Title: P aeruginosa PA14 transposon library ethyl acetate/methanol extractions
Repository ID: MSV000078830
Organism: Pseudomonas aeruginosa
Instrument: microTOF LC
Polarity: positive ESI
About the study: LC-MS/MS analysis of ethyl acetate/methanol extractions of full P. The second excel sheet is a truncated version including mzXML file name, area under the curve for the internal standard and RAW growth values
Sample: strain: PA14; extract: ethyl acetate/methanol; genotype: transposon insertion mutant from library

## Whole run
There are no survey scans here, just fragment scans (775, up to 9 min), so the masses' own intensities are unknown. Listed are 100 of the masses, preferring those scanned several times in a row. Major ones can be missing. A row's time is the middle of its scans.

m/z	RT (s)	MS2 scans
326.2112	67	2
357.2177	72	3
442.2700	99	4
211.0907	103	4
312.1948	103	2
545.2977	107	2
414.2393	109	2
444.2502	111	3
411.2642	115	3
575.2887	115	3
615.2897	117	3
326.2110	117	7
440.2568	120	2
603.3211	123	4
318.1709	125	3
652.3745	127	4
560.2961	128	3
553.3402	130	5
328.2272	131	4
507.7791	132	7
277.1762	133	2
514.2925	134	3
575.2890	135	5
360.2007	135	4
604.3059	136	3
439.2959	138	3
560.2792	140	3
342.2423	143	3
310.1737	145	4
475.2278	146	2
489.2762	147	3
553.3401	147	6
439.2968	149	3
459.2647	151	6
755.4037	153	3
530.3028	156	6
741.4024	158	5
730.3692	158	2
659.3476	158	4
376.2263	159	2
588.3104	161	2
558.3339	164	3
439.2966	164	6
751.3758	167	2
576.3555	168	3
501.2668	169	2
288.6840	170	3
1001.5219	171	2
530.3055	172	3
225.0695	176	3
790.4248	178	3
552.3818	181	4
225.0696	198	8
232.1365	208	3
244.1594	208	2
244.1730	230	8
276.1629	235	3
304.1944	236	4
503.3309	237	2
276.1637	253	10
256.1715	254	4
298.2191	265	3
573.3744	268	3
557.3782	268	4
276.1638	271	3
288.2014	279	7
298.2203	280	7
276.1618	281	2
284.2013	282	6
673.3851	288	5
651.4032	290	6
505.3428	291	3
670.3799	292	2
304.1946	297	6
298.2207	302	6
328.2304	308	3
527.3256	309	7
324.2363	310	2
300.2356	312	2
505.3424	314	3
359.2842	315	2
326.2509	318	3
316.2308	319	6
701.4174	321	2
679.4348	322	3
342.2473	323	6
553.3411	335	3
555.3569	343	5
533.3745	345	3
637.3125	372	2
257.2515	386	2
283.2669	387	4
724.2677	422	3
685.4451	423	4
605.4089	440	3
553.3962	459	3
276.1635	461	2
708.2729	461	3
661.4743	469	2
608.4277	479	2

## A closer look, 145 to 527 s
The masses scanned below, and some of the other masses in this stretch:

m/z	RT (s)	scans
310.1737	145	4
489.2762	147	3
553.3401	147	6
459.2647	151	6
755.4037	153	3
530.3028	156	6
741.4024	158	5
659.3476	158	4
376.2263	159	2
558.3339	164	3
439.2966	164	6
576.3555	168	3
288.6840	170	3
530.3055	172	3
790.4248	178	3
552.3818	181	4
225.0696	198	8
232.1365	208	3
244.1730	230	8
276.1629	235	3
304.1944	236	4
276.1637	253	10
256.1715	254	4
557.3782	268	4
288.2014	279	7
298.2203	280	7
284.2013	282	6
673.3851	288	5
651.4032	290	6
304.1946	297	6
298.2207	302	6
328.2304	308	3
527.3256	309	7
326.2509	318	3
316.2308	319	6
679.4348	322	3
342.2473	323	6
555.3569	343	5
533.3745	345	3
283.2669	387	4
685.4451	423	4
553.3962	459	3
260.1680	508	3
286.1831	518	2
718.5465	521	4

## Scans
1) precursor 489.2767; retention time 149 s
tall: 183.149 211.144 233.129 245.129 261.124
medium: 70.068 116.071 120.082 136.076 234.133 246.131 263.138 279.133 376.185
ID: Best ion formula, uncertain: C25H37N4O6+. A better scan would help confirm this.
Ranked candidates for C25H36N4O6 [M+H]+: CC(C)CC(N)C(=O)N1CCCC1C(=O)NC(Cc1ccc(O)cc1)C(=O)N1CCCC1C(=O)O: 0.21; CCC(C)C(N)C(=O)N1CCCC1C(=O)NC(Cc1ccc(O)cc1)C(=O)N1CCCC1C(=O)O (in silico): 0.03; not listed: 0.76
Peak formulas, by exact mass: 116.071 C5H10NO2+; 120.082 C8H10N+; 136.076 C8H10NO+; 183.149 C10H19N2O+; 211.144 C11H19N2O2+; 233.129 C13H17N2O2+; 245.129 C14H17N2O2+; 263.138 C14H19N2O3+; 279.133 C14H19N2O4+; 376.185 C19H26N3O5+

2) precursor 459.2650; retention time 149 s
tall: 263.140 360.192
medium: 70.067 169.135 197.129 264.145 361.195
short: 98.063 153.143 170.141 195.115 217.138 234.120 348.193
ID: Best ion formula, uncertain: C24H35N4O5+. A better scan would help confirm this.
Ranked candidates for C24H34N4O5 [M+H]+: CC(C)C(N)C(=O)N1CCCC1C(=O)N1CCCC1C(=O)NC(Cc1ccccc1)C(=O)O (in silico): 0.07; CC(C)C(NC(=O)C1CCCN1)C(=O)N1CCCC1C(=O)NC(Cc1ccccc1)C(=O)O (in silico): 0.04; not listed: 0.89
Peak formulas, by exact mass: 70.067 C4H8N+; 169.135 C9H17N2O+; 197.129 C10H17N2O2+; 263.140 C14H19N2O3+; 360.192 C19H26N3O4+

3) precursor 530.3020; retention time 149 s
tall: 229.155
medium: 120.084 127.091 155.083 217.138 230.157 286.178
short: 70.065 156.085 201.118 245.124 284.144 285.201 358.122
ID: Tentatively CCC(C)C(NC(=O)C1CCCN1C(=O)CNC(=O)C1CCCN1C(=O)C(N)Cc1ccccc1)C(=O)O or a related isomer (C27H39N5O6, [M+H]+). Likely class: Polypeptides.
Ranked candidates for C27H39N5O6 [M+H]+: CCC(C)C(NC(=O)C1CCCN1C(=O)CNC(=O)C1CCCN1C(=O)C(N)Cc1ccccc1)C(=O)O: 0.36; CC(C)CC(NC(=O)C1CCCN1C(=O)CNC(=O)C1CCCN1C(=O)C(N)Cc1ccccc1)C(=O)O (in silico): 0.08; CCC(C)C(NC(=O)C1CCCN1C(=O)C(Cc1ccccc1)NC(=O)C1CCCN1C(=O)CN)C(=O)O: 0.04; not listed: 0.52
Peak formulas, by exact mass: 70.065 C4H8N+; 155.083 C7H11N2O2+; 229.155 C11H21N2O3+; 245.124 C9H17N4O4+; 284.144 C21H18N+

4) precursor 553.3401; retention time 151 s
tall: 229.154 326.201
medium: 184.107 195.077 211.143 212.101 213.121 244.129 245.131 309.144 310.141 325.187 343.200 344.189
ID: C26H45N6O7+; most likely C26H44N6O7 as [M+H]+. No structure assigned. A better scan would help confirm this.
Peak formulas, by exact mass: 184.107 C8H14N3O2+; 195.077 C9H11N2O3+; 229.154 C11H21N2O3+; 244.129 C10H18N3O4+; 310.141 C14H20N3O5+; 325.187 C15H25N4O4+; 326.201 C11H28N5O6+

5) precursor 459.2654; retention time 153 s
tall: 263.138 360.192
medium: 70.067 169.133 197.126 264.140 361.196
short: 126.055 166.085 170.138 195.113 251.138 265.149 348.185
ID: Best ion formula, uncertain: C24H35N4O5+. A better scan would help confirm this.
Ranked candidates for C24H34N4O5 [M+H]+: CC(C)C(N)C(=O)N1CCCC1C(=O)N1CCCC1C(=O)NC(Cc1ccccc1)C(=O)O (in silico): 0.07; CC(C)C(NC(=O)C1CCCN1)C(=O)N1CCCC1C(=O)NC(Cc1ccccc1)C(=O)O (in silico): 0.04; not listed: 0.89
Peak formulas, by exact mass: 126.055 C6H8NO2+; 169.133 C9H17N2O+; 195.113 C10H15N2O2+; 263.138 C14H19N2O3+; 360.192 C19H26N3O4+

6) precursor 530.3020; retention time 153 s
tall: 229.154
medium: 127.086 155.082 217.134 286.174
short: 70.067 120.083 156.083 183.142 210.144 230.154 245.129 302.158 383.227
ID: Tentatively CCC(C)C(NC(=O)C1CCCN1C(=O)CNC(=O)C1CCCN1C(=O)C(N)Cc1ccccc1)C(=O)O or a related isomer (C27H39N5O6, [M+H]+). Likely class: Polypeptides.
Ranked candidates for C27H39N5O6 [M+H]+: CCC(C)C(NC(=O)C1CCCN1C(=O)CNC(=O)C1CCCN1C(=O)C(N)Cc1ccccc1)C(=O)O: 0.36; CC(C)CC(NC(=O)C1CCCN1C(=O)CNC(=O)C1CCCN1C(=O)C(N)Cc1ccccc1)C(=O)O (in silico): 0.08; CCC(C)C(NC(=O)C1CCCN1C(=O)C(Cc1ccccc1)NC(=O)C1CCCN1C(=O)CN)C(=O)O: 0.04; not listed: 0.52
Peak formulas, by exact mass: 127.086 C6H11N2O+; 155.082 C7H11N2O2+; 217.134 C13H17N2O+; 229.154 C11H21N2O3+; 230.154 C15H20NO+; 245.129 C14H17N2O2+

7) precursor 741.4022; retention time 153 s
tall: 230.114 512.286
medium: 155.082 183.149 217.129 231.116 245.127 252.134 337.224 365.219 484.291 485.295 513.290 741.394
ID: C36H53N8O9+; most likely C36H52N8O9 as [M+H]+. No structure assigned. A better scan would help confirm this.
Ranked candidates for C36H52N8O9 [M+H]+: CCC(C)C(NC(=O)C1CCCN1C(=O)CNC(=O)C1CCCN1C(=O)C(N)Cc1ccccc1)C(=O)N1CCCC1C(=O)NC(CC(N)=O)C(=O)O: 0.25; not listed: 0.75
Peak formulas, by exact mass: 155.082 C7H11N2O2+; 183.149 C10H19N2O+; 217.129 C8H17N4O3+; 252.134 C12H18N3O3+; 741.394 C36H53N8O9+ precursor

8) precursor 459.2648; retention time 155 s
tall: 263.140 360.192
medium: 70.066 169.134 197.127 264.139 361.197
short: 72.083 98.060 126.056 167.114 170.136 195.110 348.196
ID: Best ion formula, uncertain: C24H35N4O5+. A better scan would help confirm this.
Ranked candidates for C24H34N4O5 [M+H]+: CC(C)C(N)C(=O)N1CCCC1C(=O)N1CCCC1C(=O)NC(Cc1ccccc1)C(=O)O (in silico): 0.08; CC(C)C(NC(=O)C1CCCN1)C(=O)N1CCCC1C(=O)NC(Cc1ccccc1)C(=O)O (in silico): 0.04; CC(C)C(N)C(=O)N1CCCC1C(=O)NC(Cc1ccccc1)C(=O)N1CCCC1C(=O)O (in silico): 0.03; not listed: 0.85
Peak formulas, by exact mass: 70.066 C4H8N+; 72.083 C4H10N+; 98.060 C5H8NO+; 126.056 C6H8NO2+; 169.134 C9H17N2O+; 197.127 C10H17N2O2+; 263.140 C14H19N2O3+; 264.139 C18H18NO+; 360.192 C19H26N3O4+

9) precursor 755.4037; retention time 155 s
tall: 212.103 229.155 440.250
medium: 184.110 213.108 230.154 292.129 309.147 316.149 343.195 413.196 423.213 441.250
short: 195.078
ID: C33H55N8O12+; most likely C33H54N8O12 as [M+H]+. No structure assigned.
Peak formulas, by exact mass: 195.078 C9H11N2O3+; 212.103 C9H14N3O3+; 229.155 C11H21N2O3+; 230.154 C15H20NO+

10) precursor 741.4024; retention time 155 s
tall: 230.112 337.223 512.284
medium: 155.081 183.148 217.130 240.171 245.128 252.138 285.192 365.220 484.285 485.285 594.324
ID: Tentatively CCC(C)C(NC(=O)C1CCCN1C(=O)CNC(=O)C1CCCN1C(=O)C(N)Cc1ccccc1)C(=O)N1CCCC1C(=O)NC(CC(N)=O)C(=O)O or a related isomer (C36H52N8O9, [M+H]+). A better scan would help confirm this.
Peak formulas, by exact mass: 155.081 C7H11N2O2+; 183.148 C10H19N2O+; 217.130 C8H17N4O3+; 240.171 C12H22N3O2+; 252.138 C17H18NO+; 285.192 C13H25N4O3+

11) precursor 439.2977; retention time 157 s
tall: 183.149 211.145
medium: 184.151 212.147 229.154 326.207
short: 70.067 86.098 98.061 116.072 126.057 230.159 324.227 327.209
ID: C22H39N4O5+; most likely C22H38N4O5 as [M+H]+. No structure assigned. A better scan would help confirm this.
Peak formulas, by exact mass: 70.067 C4H8N+; 86.098 C5H12N+; 116.072 C5H10NO2+; 183.149 C10H19N2O+; 211.145 C11H19N2O2+; 229.154 C11H21N2O3+; 324.227 C17H30N3O3+; 326.207 C16H28N3O4+

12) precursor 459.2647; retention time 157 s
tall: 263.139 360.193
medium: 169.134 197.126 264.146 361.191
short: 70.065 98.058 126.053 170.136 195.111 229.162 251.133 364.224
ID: Best ion formula, uncertain: C24H35N4O5+. A better scan would help confirm this.
Ranked candidates for C24H34N4O5 [M+H]+: CC(C)C(N)C(=O)N1CCCC1C(=O)N1CCCC1C(=O)NC(Cc1ccccc1)C(=O)O (in silico): 0.09; CC(C)C(NC(=O)C1CCCN1)C(=O)N1CCCC1C(=O)NC(Cc1ccccc1)C(=O)O (in silico): 0.04; CC(C)C(N)C(=O)N1CCCC1C(=O)NC(Cc1ccccc1)C(=O)N1CCCC1C(=O)O (in silico): 0.03; not listed: 0.84
Peak formulas, by exact mass: 70.065 C4H8N+; 169.134 C9H17N2O+; 197.126 C5H17N4O4+; 251.133 C8H19N4O5+; 263.139 C14H19N2O3+; 360.193 C19H26N3O4+; 364.224 C19H30N3O4+

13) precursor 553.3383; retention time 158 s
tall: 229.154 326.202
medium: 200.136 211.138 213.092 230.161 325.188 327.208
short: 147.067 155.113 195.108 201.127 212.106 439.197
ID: Tentatively CCC(C)C(NC(=O)C(N)CC(N)=O)C(=O)N1CCCC1C(=O)N1CCCC1C(=O)NC(CC(C)C)C(=O)O or a related isomer (C26H44N6O7, [M+H]+). A better scan would help confirm this.
Ranked candidates for C26H44N6O7 [M+H]+: CCC(C)C(NC(=O)C(N)CC(N)=O)C(=O)N1CCCC1C(=O)N1CCCC1C(=O)NC(CC(C)C)C(=O)O: 0.25; CCC(C)C(NC(=O)C1CCCN1C(=O)C1CCCN1C(=O)C(NC(=O)C(N)CC(N)=O)C(C)CC)C(=O)O (in silico): 0.07; not listed: 0.68
Peak formulas, by exact mass: 147.067 C7H7N4+; 195.108 C5H15N4O4+; 201.127 C14H17O+; 211.138 C6H19N4O4+; 212.106 C14H14NO+; 229.154 C11H21N2O3+; 230.161 C9H20N5O2+; 325.188 C15H25N4O4+; 326.202 C11H28N5O6+; 439.197 C18H27N6O7+

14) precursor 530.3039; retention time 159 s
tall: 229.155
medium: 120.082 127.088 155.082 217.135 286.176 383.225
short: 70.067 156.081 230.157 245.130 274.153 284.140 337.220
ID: Tentatively CCC(C)C(NC(=O)C1CCCN1C(=O)CNC(=O)C1CCCN1C(=O)C(N)Cc1ccccc1)C(=O)O or a related isomer (C27H39N5O6, [M+H]+). Likely class: Polypeptides.
Ranked candidates for C27H39N5O6 [M+H]+: CCC(C)C(NC(=O)C1CCCN1C(=O)CNC(=O)C1CCCN1C(=O)C(N)Cc1ccccc1)C(=O)O: 0.36; CC(C)CC(NC(=O)C1CCCN1C(=O)CNC(=O)C1CCCN1C(=O)C(N)Cc1ccccc1)C(=O)O (in silico): 0.08; CCC(C)C(NC(=O)C1CCCN1C(=O)C(Cc1ccccc1)NC(=O)C1CCCN1C(=O)CN)C(=O)O: 0.04; not listed: 0.52
Peak formulas, by exact mass: 120.082 C8H10N+; 127.088 C6H11N2O+; 155.082 C7H11N2O2+; 156.081 C11H10N+; 217.135 C13H17N2O+; 229.155 C11H21N2O3+; 284.140 C16H18N3O2+; 286.176 C13H24N3O4+

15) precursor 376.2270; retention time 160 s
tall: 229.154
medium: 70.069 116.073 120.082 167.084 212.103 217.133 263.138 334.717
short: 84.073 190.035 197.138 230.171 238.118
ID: Best ion formula, uncertain: C20H30N3O4+. A better scan would help confirm this.
Ranked candidates for C20H29N3O4 [M+H]+: Phe-Pro-Ile, CCC(C)C(NC(=O)C1CCCN1C(=O)C(N)Cc1ccccc1)C(=O)O: 0.24; CC(C)C(NC(=O)C1CCN(C(=O)C(N)Cc2ccccc2)CC1)C(=O)O: 0.05; not listed: 0.71
Peak formulas, by exact mass: 120.082 C8H10N+; 167.084 C13H11+; 212.103 C9H14N3O3+; 217.133 C13H17N2O+; 229.154 C11H21N2O3+; 238.118 C11H16N3O3+; 263.138 C14H19N2O3+

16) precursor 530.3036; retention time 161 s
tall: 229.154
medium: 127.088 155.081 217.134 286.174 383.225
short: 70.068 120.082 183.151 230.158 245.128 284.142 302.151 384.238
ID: Tentatively CCC(C)C(NC(=O)C1CCCN1C(=O)CNC(=O)C1CCCN1C(=O)C(N)Cc1ccccc1)C(=O)O or a related isomer (C27H39N5O6, [M+H]+). Likely class: Polypeptides.
Ranked candidates for C27H39N5O6 [M+H]+: CCC(C)C(NC(=O)C1CCCN1C(=O)CNC(=O)C1CCCN1C(=O)C(N)Cc1ccccc1)C(=O)O: 0.36; CC(C)CC(NC(=O)C1CCCN1C(=O)CNC(=O)C1CCCN1C(=O)C(N)Cc1ccccc1)C(=O)O (in silico): 0.08; CCC(C)C(NC(=O)C1CCCN1C(=O)C(Cc1ccccc1)NC(=O)C1CCCN1C(=O)CN)C(=O)O: 0.04; not listed: 0.52
Peak formulas, by exact mass: 120.082 C8H10N+; 127.088 C6H11N2O+; 155.081 C7H11N2O2+; 217.134 C13H17N2O+; 229.154 C11H21N2O3+; 245.128 C14H17N2O2+; 302.151 C16H20N3O3+

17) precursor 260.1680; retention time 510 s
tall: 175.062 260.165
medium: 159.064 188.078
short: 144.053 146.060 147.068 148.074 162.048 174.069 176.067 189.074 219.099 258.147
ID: Reads as calcium adduct ion (CaC15H26N+).

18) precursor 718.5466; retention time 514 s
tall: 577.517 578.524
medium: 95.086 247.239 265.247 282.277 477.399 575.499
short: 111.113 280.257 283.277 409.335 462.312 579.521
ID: Best ion formula, uncertain: C39H77NO8P+. A better scan would help confirm this.
Peak formulas, by exact mass: 95.086 C7H11+; 282.277 C18H36NO+; 409.335 C25H45O4+; 477.399 C30H53O4+; 577.517 C37H69O4+; 578.524 C33H73NO4P+

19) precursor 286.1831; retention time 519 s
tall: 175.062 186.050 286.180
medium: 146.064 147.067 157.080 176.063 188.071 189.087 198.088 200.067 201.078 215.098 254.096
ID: [M+H]+ of C18H23NO2; best candidate, uncertain: 1-hydroxy-2-(non-1-en-1-yl)quinolin-4-one, CCCCCCCC=Cc1cc(=O)c2ccccc2n1O. Much of the strong signal is not assigned to this ion.

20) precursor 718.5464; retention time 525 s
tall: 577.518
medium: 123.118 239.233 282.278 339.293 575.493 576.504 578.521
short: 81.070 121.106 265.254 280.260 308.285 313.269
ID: Best ion formula, uncertain: C39H77NO8P+. Likely class: Glycerophospholipids. A better scan would help confirm this.
Peak formulas, by exact mass: 81.070 C6H9+; 123.118 C9H15+; 265.254 C18H33O+; 282.278 C18H36NO+; 577.518 C37H69O4+

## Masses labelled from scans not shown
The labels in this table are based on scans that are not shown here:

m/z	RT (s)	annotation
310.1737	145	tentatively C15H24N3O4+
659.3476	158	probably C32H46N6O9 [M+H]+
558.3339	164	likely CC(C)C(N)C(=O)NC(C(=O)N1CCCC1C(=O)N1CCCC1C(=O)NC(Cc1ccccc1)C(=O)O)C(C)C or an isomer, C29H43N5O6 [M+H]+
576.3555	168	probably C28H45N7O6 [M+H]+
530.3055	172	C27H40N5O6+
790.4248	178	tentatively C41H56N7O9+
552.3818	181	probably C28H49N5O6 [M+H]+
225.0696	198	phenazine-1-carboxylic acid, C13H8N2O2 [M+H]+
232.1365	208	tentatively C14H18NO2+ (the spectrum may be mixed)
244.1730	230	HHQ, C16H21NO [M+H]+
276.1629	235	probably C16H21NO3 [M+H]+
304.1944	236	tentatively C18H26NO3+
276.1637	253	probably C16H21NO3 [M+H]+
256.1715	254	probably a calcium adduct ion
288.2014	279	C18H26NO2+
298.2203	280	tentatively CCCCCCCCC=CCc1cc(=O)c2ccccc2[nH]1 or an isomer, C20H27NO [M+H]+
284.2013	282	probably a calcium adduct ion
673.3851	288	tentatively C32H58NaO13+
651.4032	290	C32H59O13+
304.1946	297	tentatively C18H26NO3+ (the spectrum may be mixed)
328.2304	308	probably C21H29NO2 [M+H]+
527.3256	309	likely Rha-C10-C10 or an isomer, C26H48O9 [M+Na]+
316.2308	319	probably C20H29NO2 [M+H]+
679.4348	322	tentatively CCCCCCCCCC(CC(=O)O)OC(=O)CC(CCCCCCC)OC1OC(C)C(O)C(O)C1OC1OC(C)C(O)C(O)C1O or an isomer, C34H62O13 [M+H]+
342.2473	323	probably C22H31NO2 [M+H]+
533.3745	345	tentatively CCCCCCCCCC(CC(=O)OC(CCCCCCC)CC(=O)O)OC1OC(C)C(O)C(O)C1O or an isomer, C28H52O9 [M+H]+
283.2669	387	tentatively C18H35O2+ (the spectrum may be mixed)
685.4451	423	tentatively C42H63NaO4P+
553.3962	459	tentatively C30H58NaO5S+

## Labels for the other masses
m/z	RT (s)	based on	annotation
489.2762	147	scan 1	tentatively C25H37N4O6+
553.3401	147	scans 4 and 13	tentatively CCC(C)C(NC(=O)C(N)CC(N)=O)C(=O)N1CCCC1C(=O)N1CCCC1C(=O)NC(CC(C)C)C(=O)O or an isomer, C26H44N6O7 [M+H]+
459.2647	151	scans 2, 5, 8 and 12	tentatively C24H35N4O5+
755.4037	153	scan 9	probably C33H54N8O12 [M+H]+
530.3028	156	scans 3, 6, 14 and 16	tentatively CCC(C)C(NC(=O)C1CCCN1C(=O)CNC(=O)C1CCCN1C(=O)C(N)Cc1ccccc1)C(=O)O or an isomer, C27H39N5O6 [M+H]+
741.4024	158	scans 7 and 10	tentatively CCC(C)C(NC(=O)C1CCCN1C(=O)CNC(=O)C1CCCN1C(=O)C(N)Cc1ccccc1)C(=O)N1CCCC1C(=O)NC(CC(N)=O)C(=O)O or an isomer, C36H52N8O9 [M+H]+
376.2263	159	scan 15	tentatively C20H30N3O4+
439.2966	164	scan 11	probably C22H38N4O5 [M+H]+
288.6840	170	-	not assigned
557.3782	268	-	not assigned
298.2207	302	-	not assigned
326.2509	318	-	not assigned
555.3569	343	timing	probably [M+Na]+ of the molecule that gives 533.3745 (C28H52O9)
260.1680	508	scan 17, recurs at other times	probably a calcium adduct ion (perhaps background, or a peak's tail)
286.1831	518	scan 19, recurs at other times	tentatively 1-hydroxy-2-(non-1-en-1-yl)quinolin-4-one, C18H23NO2 [M+H]+ (the spectrum may be mixed) (perhaps background, or a peak's tail)
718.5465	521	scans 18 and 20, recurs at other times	tentatively C39H77NO8P+ (perhaps background, or a peak's tail)

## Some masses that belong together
- At 345 s, 2 masses probably come from one molecule, tentatively CCCCCCCCCC(CC(=O)OC(CCCCCCC)CC(=O)O)OC1OC(C)C(O)C(O)C1O or an isomer (C28H52O9): 533.3745 [M+H]+ and 555.3569 [M+Na]+.